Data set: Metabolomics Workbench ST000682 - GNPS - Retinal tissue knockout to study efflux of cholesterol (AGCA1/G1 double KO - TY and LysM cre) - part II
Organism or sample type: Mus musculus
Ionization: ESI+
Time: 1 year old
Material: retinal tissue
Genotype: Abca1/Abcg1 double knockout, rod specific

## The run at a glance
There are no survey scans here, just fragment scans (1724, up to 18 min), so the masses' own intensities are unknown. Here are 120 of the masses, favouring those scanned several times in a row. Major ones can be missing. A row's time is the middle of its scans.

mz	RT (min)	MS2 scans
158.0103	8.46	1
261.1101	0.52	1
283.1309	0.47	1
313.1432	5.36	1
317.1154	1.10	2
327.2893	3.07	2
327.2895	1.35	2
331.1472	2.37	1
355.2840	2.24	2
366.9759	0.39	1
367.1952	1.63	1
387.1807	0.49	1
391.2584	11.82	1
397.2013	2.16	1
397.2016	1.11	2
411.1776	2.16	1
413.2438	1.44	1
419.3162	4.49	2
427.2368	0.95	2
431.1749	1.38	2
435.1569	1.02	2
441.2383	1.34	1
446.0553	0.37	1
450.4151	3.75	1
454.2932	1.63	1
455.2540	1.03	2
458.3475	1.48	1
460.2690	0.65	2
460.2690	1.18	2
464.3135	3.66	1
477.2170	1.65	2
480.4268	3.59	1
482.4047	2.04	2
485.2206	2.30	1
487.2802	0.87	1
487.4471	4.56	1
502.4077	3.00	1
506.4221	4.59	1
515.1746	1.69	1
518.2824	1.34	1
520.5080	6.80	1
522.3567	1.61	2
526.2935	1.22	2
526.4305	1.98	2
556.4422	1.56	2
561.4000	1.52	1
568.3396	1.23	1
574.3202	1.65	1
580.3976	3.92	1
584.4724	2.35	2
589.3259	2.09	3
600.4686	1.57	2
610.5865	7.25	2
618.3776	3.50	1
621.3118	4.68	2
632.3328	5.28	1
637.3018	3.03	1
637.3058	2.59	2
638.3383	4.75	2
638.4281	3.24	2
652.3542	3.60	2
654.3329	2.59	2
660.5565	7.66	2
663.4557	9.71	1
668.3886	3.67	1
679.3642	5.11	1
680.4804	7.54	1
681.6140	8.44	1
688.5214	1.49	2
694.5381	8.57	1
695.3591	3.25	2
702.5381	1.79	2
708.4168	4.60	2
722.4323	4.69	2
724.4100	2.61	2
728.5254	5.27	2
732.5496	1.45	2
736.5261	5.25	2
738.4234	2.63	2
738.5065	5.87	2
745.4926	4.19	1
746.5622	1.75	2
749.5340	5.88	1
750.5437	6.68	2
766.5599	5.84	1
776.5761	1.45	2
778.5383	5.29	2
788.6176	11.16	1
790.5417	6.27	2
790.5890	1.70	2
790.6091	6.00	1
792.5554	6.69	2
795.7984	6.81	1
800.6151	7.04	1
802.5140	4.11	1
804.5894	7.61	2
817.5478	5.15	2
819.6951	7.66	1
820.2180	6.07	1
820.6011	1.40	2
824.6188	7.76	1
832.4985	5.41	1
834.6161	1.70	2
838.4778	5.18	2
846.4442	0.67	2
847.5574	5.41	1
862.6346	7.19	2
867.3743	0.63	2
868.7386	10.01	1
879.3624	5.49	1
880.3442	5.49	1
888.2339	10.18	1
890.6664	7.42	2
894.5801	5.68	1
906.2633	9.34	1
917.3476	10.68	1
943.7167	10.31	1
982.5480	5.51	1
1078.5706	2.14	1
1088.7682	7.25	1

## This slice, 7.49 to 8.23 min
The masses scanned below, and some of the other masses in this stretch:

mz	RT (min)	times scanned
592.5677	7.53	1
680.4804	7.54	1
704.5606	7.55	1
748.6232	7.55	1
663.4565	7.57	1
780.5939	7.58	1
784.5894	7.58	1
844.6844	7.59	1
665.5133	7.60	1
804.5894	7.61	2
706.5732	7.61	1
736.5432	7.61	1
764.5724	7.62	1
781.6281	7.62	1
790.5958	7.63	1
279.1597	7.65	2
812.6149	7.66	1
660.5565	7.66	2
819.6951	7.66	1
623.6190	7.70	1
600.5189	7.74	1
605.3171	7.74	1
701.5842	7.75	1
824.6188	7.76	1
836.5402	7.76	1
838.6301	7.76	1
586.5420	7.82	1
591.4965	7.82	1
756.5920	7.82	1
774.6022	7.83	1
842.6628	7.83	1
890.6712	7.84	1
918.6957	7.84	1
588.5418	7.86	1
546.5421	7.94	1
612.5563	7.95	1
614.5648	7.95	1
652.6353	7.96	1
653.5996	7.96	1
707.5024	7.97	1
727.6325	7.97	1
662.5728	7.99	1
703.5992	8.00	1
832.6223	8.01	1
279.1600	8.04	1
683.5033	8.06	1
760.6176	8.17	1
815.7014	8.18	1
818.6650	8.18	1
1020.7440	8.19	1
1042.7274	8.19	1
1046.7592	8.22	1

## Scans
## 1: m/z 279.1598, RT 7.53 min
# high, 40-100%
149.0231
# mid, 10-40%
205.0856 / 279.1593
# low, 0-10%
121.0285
C16H23O4+; most likely C16H22O4 as [M+H]+. No structure assigned. Confidence 0.92. Likely class: Benzene and substituted derivatives.
Peaks: 121.0285 C7H5O2+ | 149.0231 C8H5O3+ | 205.0856 C12H13O3+ (C4H10O lost) | 279.1593 precursor

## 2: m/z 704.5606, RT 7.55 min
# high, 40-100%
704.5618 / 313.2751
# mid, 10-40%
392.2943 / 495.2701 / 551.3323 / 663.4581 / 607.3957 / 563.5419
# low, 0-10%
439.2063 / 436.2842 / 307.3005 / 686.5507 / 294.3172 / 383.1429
Likely the lipid PE O-34:1 (C39H78NO7P, [M+H]+). Confidence 0.82.
Peaks: 307.3005 C21H39O+ | 313.2751 C19H37O3+ | 392.2943 C20H43NO4P+ | 436.2842 C21H43NO6P+ | 563.5419 C37H71O3+ | 686.5507 C39H77NO6P+ (H2O lost) | 704.5618 precursor

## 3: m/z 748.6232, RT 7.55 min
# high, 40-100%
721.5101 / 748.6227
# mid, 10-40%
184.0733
Best ion formula, uncertain: C42H87NO7P+. Some main peaks are unassigned, so the spectrum may be mixed.

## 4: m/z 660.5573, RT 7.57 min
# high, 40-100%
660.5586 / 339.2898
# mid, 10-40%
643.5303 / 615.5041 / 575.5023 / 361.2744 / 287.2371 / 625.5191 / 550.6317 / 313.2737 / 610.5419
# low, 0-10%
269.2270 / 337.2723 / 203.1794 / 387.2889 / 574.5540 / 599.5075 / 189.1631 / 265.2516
Lipid: DG 18:1_20:4 (C41H70O5, [M+NH4]+).
Peaks: 203.1794 C15H23+ | 269.2270 C20H29+ | 287.2371 C20H31O+ | 313.2737 C19H37O3+ | 337.2723 C21H37O3+ | 339.2898 C21H39O3+ | 361.2744 C23H37O3+ | 387.2889 C25H39O3+ | 574.5540 C38H72NO2+ (C3H2O3 lost) | 575.5023 C37H67O4+ (C4H7NO lost) | 610.5419 C37H72NO5+ (C4H2 lost) | 625.5191 C41H69O4+ (H2O + NH3 lost) | 643.5303 C41H71O5+ (NH3 lost) | 660.5586 precursor

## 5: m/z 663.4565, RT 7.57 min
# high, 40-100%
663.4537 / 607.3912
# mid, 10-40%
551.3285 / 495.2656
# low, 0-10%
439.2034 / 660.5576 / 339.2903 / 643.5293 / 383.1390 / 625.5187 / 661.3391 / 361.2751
Formula C42H63O4P, ion [M+H]+. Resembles Tris(2,4-di-tert-butylphenyl)phosphate (CC(C)(C)c1ccc(OP(=O)(Oc2ccc(C(C)(C)C)cc2C(C)(C)C)Oc2ccc(C(C)(C)C)cc2C(C)(C)C)c(C(C)(C)C)c1) but not peak for peak; possibly an isomer. Class: Organic acids and derivatives / Organic phosphoric acids and derivatives.
Peaks: 383.1390 C22H24O4P+ | 439.2034 C26H32O4P+ | 495.2656 C30H40O4P+ | 551.3285 C34H48O4P+ | 607.3912 C38H56O4P+ (C4H8 lost) | 663.4537 precursor

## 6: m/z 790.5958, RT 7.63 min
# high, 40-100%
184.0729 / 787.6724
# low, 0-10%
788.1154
C43H85NO9P+; most likely C43H84NO9P as [M+H]+. No structure assigned. Confidence 0.81. Likely class: Glycerophospholipids.
Peaks: 184.0729 C5H15NO4P+

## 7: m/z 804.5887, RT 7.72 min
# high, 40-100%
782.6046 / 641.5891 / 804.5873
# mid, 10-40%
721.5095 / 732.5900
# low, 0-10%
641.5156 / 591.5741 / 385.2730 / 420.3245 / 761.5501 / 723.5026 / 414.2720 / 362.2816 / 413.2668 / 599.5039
Best ion formula, uncertain: C45H84NNaO7P+.

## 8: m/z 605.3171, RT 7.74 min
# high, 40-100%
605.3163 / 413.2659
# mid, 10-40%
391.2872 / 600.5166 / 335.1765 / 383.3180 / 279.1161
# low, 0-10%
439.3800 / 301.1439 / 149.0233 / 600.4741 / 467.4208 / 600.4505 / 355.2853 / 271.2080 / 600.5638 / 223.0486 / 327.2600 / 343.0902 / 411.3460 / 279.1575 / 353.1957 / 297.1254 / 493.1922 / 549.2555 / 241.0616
Best ion formula, uncertain: C33H51O6P2+.

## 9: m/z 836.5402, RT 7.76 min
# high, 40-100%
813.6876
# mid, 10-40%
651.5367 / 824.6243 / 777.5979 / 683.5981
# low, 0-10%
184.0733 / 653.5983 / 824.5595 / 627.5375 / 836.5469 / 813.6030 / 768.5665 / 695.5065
phosphatidylserine; PS 40:6; C46H78NO10P; [M+H]+. Sum composition; the individual chains are not resolved.
Peaks: 627.5375 C41H71O4+ | 683.5981 C45H79O4+ | 836.5469 precursor

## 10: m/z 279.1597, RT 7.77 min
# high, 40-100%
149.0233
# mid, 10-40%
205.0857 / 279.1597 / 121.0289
C16H23O4+; most likely C16H22O4 as [M+H]+. No structure assigned. Confidence 0.92. Likely class: Benzene and substituted derivatives.
Peaks: 121.0289 C7H5O2+ | 149.0233 C8H5O3+ | 205.0857 C12H13O3+ (C4H10O lost) | 279.1597 precursor

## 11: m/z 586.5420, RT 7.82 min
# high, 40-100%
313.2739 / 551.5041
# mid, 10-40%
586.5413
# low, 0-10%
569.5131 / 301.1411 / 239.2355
Fragments are those of a diacylglycerol. Mass fits DG 16:0_16:0, C35H68O5, as [M+NH4]+. The spectrum gives chain length, not branching or attachment site.
Peaks: 313.2739 C19H37O3+ | 551.5041 C35H67O4+ (H2O + NH3 lost) | 569.5131 C35H69O5+ (NH3 lost) | 586.5413 precursor

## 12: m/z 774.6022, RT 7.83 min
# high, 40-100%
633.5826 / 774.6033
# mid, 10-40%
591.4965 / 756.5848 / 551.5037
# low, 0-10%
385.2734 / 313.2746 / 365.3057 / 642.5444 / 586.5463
phosphatidylethanolamine; PE 38:1; C43H84NO8P; [M+H]+.
Peaks: 551.5037 C35H67O4+ | 591.4965 C37H67O5+ | 633.5826 C41H77O4+ | 774.6033 precursor

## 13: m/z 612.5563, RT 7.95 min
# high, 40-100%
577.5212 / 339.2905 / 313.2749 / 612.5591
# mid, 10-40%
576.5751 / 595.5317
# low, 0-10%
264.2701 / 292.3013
diacylglycerol; DG 16:0_18:1; C37H70O5; [M+NH4]+. Double-bond positions are not determined.
Peaks: 264.2701 C18H34N+ | 313.2749 C19H37O3+ | 339.2905 C21H39O3+ | 577.5212 C37H69O4+ (H2O + NH3 lost) | 595.5317 C37H71O5+ (NH3 lost) | 612.5591 precursor

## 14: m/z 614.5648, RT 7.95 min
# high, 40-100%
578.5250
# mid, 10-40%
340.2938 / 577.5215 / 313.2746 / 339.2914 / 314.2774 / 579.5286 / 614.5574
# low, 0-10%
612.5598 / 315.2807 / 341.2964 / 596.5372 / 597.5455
Best ion formula, uncertain: C37H74NO5+.

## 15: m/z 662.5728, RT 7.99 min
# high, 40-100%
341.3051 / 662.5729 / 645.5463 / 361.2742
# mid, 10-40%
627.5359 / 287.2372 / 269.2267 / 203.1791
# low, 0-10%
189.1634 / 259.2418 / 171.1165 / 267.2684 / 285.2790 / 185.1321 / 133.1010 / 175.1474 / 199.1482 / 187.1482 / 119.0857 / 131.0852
[M+NH4]+ of DG 18:0_20:4, C41H72O5 (rule-based lipid annotation).
Peaks: 189.1634 C14H21+ | 203.1791 C15H23+ | 269.2267 C20H29+ | 287.2372 C20H31O+ | 341.3051 C21H41O3+ | 361.2742 C23H37O3+ | 627.5359 C41H71O4+ (H2O + NH3 lost) | 645.5463 C41H73O5+ (NH3 lost) | 662.5729 precursor

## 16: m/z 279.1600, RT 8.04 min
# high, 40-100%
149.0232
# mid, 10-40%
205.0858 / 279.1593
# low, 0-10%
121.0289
C16H23O4+; most likely C16H22O4 as [M+H]+. No structure assigned. Confidence 0.97. Likely class: Benzene and substituted derivatives.
Ranked candidates for C16H22O4 [M+H]+: Octyl hydrogen phthalate, CCCCCCCCOC(=O)c1ccccc1C(=O)O: 0.47 | Dibutyl phthalate, CCCCOC(=O)c1ccccc1C(=O)OCCCC: 0.09 | Diisobutyl phthalate, CC(C)COC(=O)c1ccccc1C(=O)OCC(C)C: 0.03 | Butyl isobutyl phthalate, CCCCOC(=O)c1ccccc1C(=O)OCC(C)C: 0.03 | none of these: 0.38
Peaks: 121.0289 C7H5O2+ | 149.0232 C8H5O3+ | 205.0858 C12H13O3+ (C4H10O lost) | 279.1593 precursor

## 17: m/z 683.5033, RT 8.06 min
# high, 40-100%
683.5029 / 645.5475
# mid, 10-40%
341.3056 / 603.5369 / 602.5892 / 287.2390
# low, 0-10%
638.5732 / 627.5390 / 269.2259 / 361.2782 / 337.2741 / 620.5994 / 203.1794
Elutes with scan 15, and the two masses fit one molecule, C41H72O5, as [M+NH4]+ there and [M+K]+ here. That would make the ion C41H72KO5+.

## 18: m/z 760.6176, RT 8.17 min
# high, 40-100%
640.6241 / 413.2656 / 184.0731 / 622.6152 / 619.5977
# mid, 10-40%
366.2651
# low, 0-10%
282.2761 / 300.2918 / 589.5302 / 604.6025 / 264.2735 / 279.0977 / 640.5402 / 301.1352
Best ion formula, uncertain: C43H87NO7P+. A better scan would help confirm this. Confidence 0.88.
Peaks: 184.0731 C5H15NO4P+ | 300.2918 C18H38NO2+ | 366.2651 C21H36NO4+ | 413.2656 C19H42O7P+ | 589.5302 C35H74O4P+ | 604.6025 C40H78NO2+ | 622.6152 C40H80NO3+ | 640.6241 C40H82NO4+

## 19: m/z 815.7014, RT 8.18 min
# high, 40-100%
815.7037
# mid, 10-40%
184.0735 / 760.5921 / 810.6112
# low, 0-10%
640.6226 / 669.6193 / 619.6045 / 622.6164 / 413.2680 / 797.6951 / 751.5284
Fragments are those of a sphingomyelin. Mass fits SM 42:1;O2, C47H95N2O6P, as [M+H]+. Sum composition; the individual chains are not resolved.
Peaks: 184.0735 C5H15NO4P+ | 815.7037 precursor

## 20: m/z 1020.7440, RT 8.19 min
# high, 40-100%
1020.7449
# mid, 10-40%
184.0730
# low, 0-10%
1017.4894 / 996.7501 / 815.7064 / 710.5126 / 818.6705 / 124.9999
Likely the lipid PC 54:11 (C62H102NO8P, [M+H]+). This ion alone may not settle the call. Confidence 0.86.
Peaks: 184.0730 C5H15NO4P+ | 1020.7449 precursor

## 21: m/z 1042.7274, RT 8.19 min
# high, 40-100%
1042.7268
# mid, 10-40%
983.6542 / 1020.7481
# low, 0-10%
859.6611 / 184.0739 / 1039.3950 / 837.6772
Elutes with scan 20, and together they fit one molecule, C62H102NO8P, as [M+H]+ there and [M+Na]+ here. Lipid PC 54:11 (C62H102NO8P, [M+Na]+); chains and positions are not fixed. Confidence 0.92.
Peaks: 983.6542 C59H93NaO8P+ (C3H9N lost) | 1042.7268 precursor

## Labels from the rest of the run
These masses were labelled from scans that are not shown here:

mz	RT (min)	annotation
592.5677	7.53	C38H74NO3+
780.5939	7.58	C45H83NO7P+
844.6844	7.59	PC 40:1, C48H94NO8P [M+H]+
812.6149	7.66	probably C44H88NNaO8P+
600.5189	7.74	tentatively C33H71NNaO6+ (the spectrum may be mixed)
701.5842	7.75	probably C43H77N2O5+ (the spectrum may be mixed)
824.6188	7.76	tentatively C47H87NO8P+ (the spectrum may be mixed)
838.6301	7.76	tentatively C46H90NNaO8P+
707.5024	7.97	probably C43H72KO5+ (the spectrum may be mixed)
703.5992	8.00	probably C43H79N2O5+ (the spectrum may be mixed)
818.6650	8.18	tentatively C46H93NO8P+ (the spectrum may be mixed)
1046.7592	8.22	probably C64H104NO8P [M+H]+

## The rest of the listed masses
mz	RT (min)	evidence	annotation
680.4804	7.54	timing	probably [M+NH4]+ of the molecule that gives 663.4565 (tentatively Tris(2,4-di-tert-butylphenyl)phosphate or an isomer), usually a lab contaminant
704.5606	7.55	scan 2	likely PE O-34:1, C39H78NO7P [M+H]+
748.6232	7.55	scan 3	tentatively C42H87NO7P+ (the spectrum may be mixed)
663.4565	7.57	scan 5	tentatively Tris(2,4-di-tert-butylphenyl)phosphate or an isomer, C42H63O4P [M+H]+, usually a lab contaminant
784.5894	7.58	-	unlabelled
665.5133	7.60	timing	probably [M+Na]+ of the molecule that gives 660.5565 (DG 18:1_20:4)
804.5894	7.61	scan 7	tentatively C45H84NNaO7P+
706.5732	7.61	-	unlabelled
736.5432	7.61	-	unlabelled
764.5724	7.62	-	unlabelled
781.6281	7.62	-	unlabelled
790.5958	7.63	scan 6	probably C43H84NO9P [M+H]+
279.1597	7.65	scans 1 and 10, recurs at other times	probably C16H22O4 [M+H]+ (perhaps background, or a peak's tail)
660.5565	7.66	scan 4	DG 18:1_20:4, C41H70O5 [M+NH4]+
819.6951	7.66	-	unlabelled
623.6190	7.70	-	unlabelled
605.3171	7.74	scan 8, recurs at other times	tentatively C33H51O6P2+ (perhaps background, or a peak's tail)
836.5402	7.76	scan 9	PS 40:6, C46H78NO10P [M+H]+
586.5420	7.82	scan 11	DG 16:0_16:0, C35H68O5 [M+NH4]+
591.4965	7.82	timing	probably [M+Na]+ of the molecule that gives 586.5420 (DG 16:0_16:0)
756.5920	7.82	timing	probably [M+H-H2O]+ of the molecule that gives 774.6022 (PE 38:1)
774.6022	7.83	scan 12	PE 38:1, C43H84NO8P [M+H]+
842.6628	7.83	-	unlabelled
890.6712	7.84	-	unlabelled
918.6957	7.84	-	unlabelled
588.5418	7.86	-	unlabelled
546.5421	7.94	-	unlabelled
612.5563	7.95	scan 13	DG 16:0_18:1, C37H70O5 [M+NH4]+
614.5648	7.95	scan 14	perhaps an isotope peak of C37H74NO5+
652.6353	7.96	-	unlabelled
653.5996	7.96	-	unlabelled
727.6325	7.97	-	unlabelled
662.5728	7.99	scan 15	DG 18:0_20:4, C41H72O5 [M+NH4]+
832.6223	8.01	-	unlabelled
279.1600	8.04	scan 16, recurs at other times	probably C16H22O4 [M+H]+ (perhaps background, or a peak's tail)
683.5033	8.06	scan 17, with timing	probably [M+K]+ of the molecule that gives 662.5728 (DG 18:0_20:4)
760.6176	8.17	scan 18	tentatively C43H87NO7P+
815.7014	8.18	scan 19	SM 42:1;O2, C47H95N2O6P [M+H]+
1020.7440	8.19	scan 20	likely PC 54:11, C62H102NO8P [M+H]+
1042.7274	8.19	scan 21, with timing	probably [M+Na]+ of the molecule that gives 1020.7440 (likely PC 54:11)

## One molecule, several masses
- At 7.57 min, 2 masses probably come from one molecule, tentatively Tris(2,4-di-tert-butylphenyl)phosphate or an isomer (C42H63O4P), usually a lab contaminant: 663.4565 [M+H]+ and 680.4804 [M+NH4]+.
- At 7.66 min, 2 masses probably come from one molecule, DG 18:1_20:4 (C41H70O5): 660.5565 [M+NH4]+ and 665.5133 [M+Na]+.
- At 7.82 min, 2 masses probably come from one molecule, DG 16:0_16:0 (C35H68O5): 586.5420 [M+NH4]+ and 591.4965 [M+Na]+.
- At 7.83 min, 2 masses probably come from one molecule, PE 38:1 (C43H84NO8P): 774.6022 [M+H]+ and 756.5920 [M+H-H2O]+.
- At 7.99 min, 2 masses probably come from one molecule, DG 18:0_20:4 (C41H72O5): 662.5728 [M+NH4]+ and 683.5033 [M+K]+.
- At 8.19 min, 2 masses probably come from one molecule, likely PC 54:11 (C62H102NO8P): 1020.7440 [M+H]+ and 1042.7274 [M+Na]+.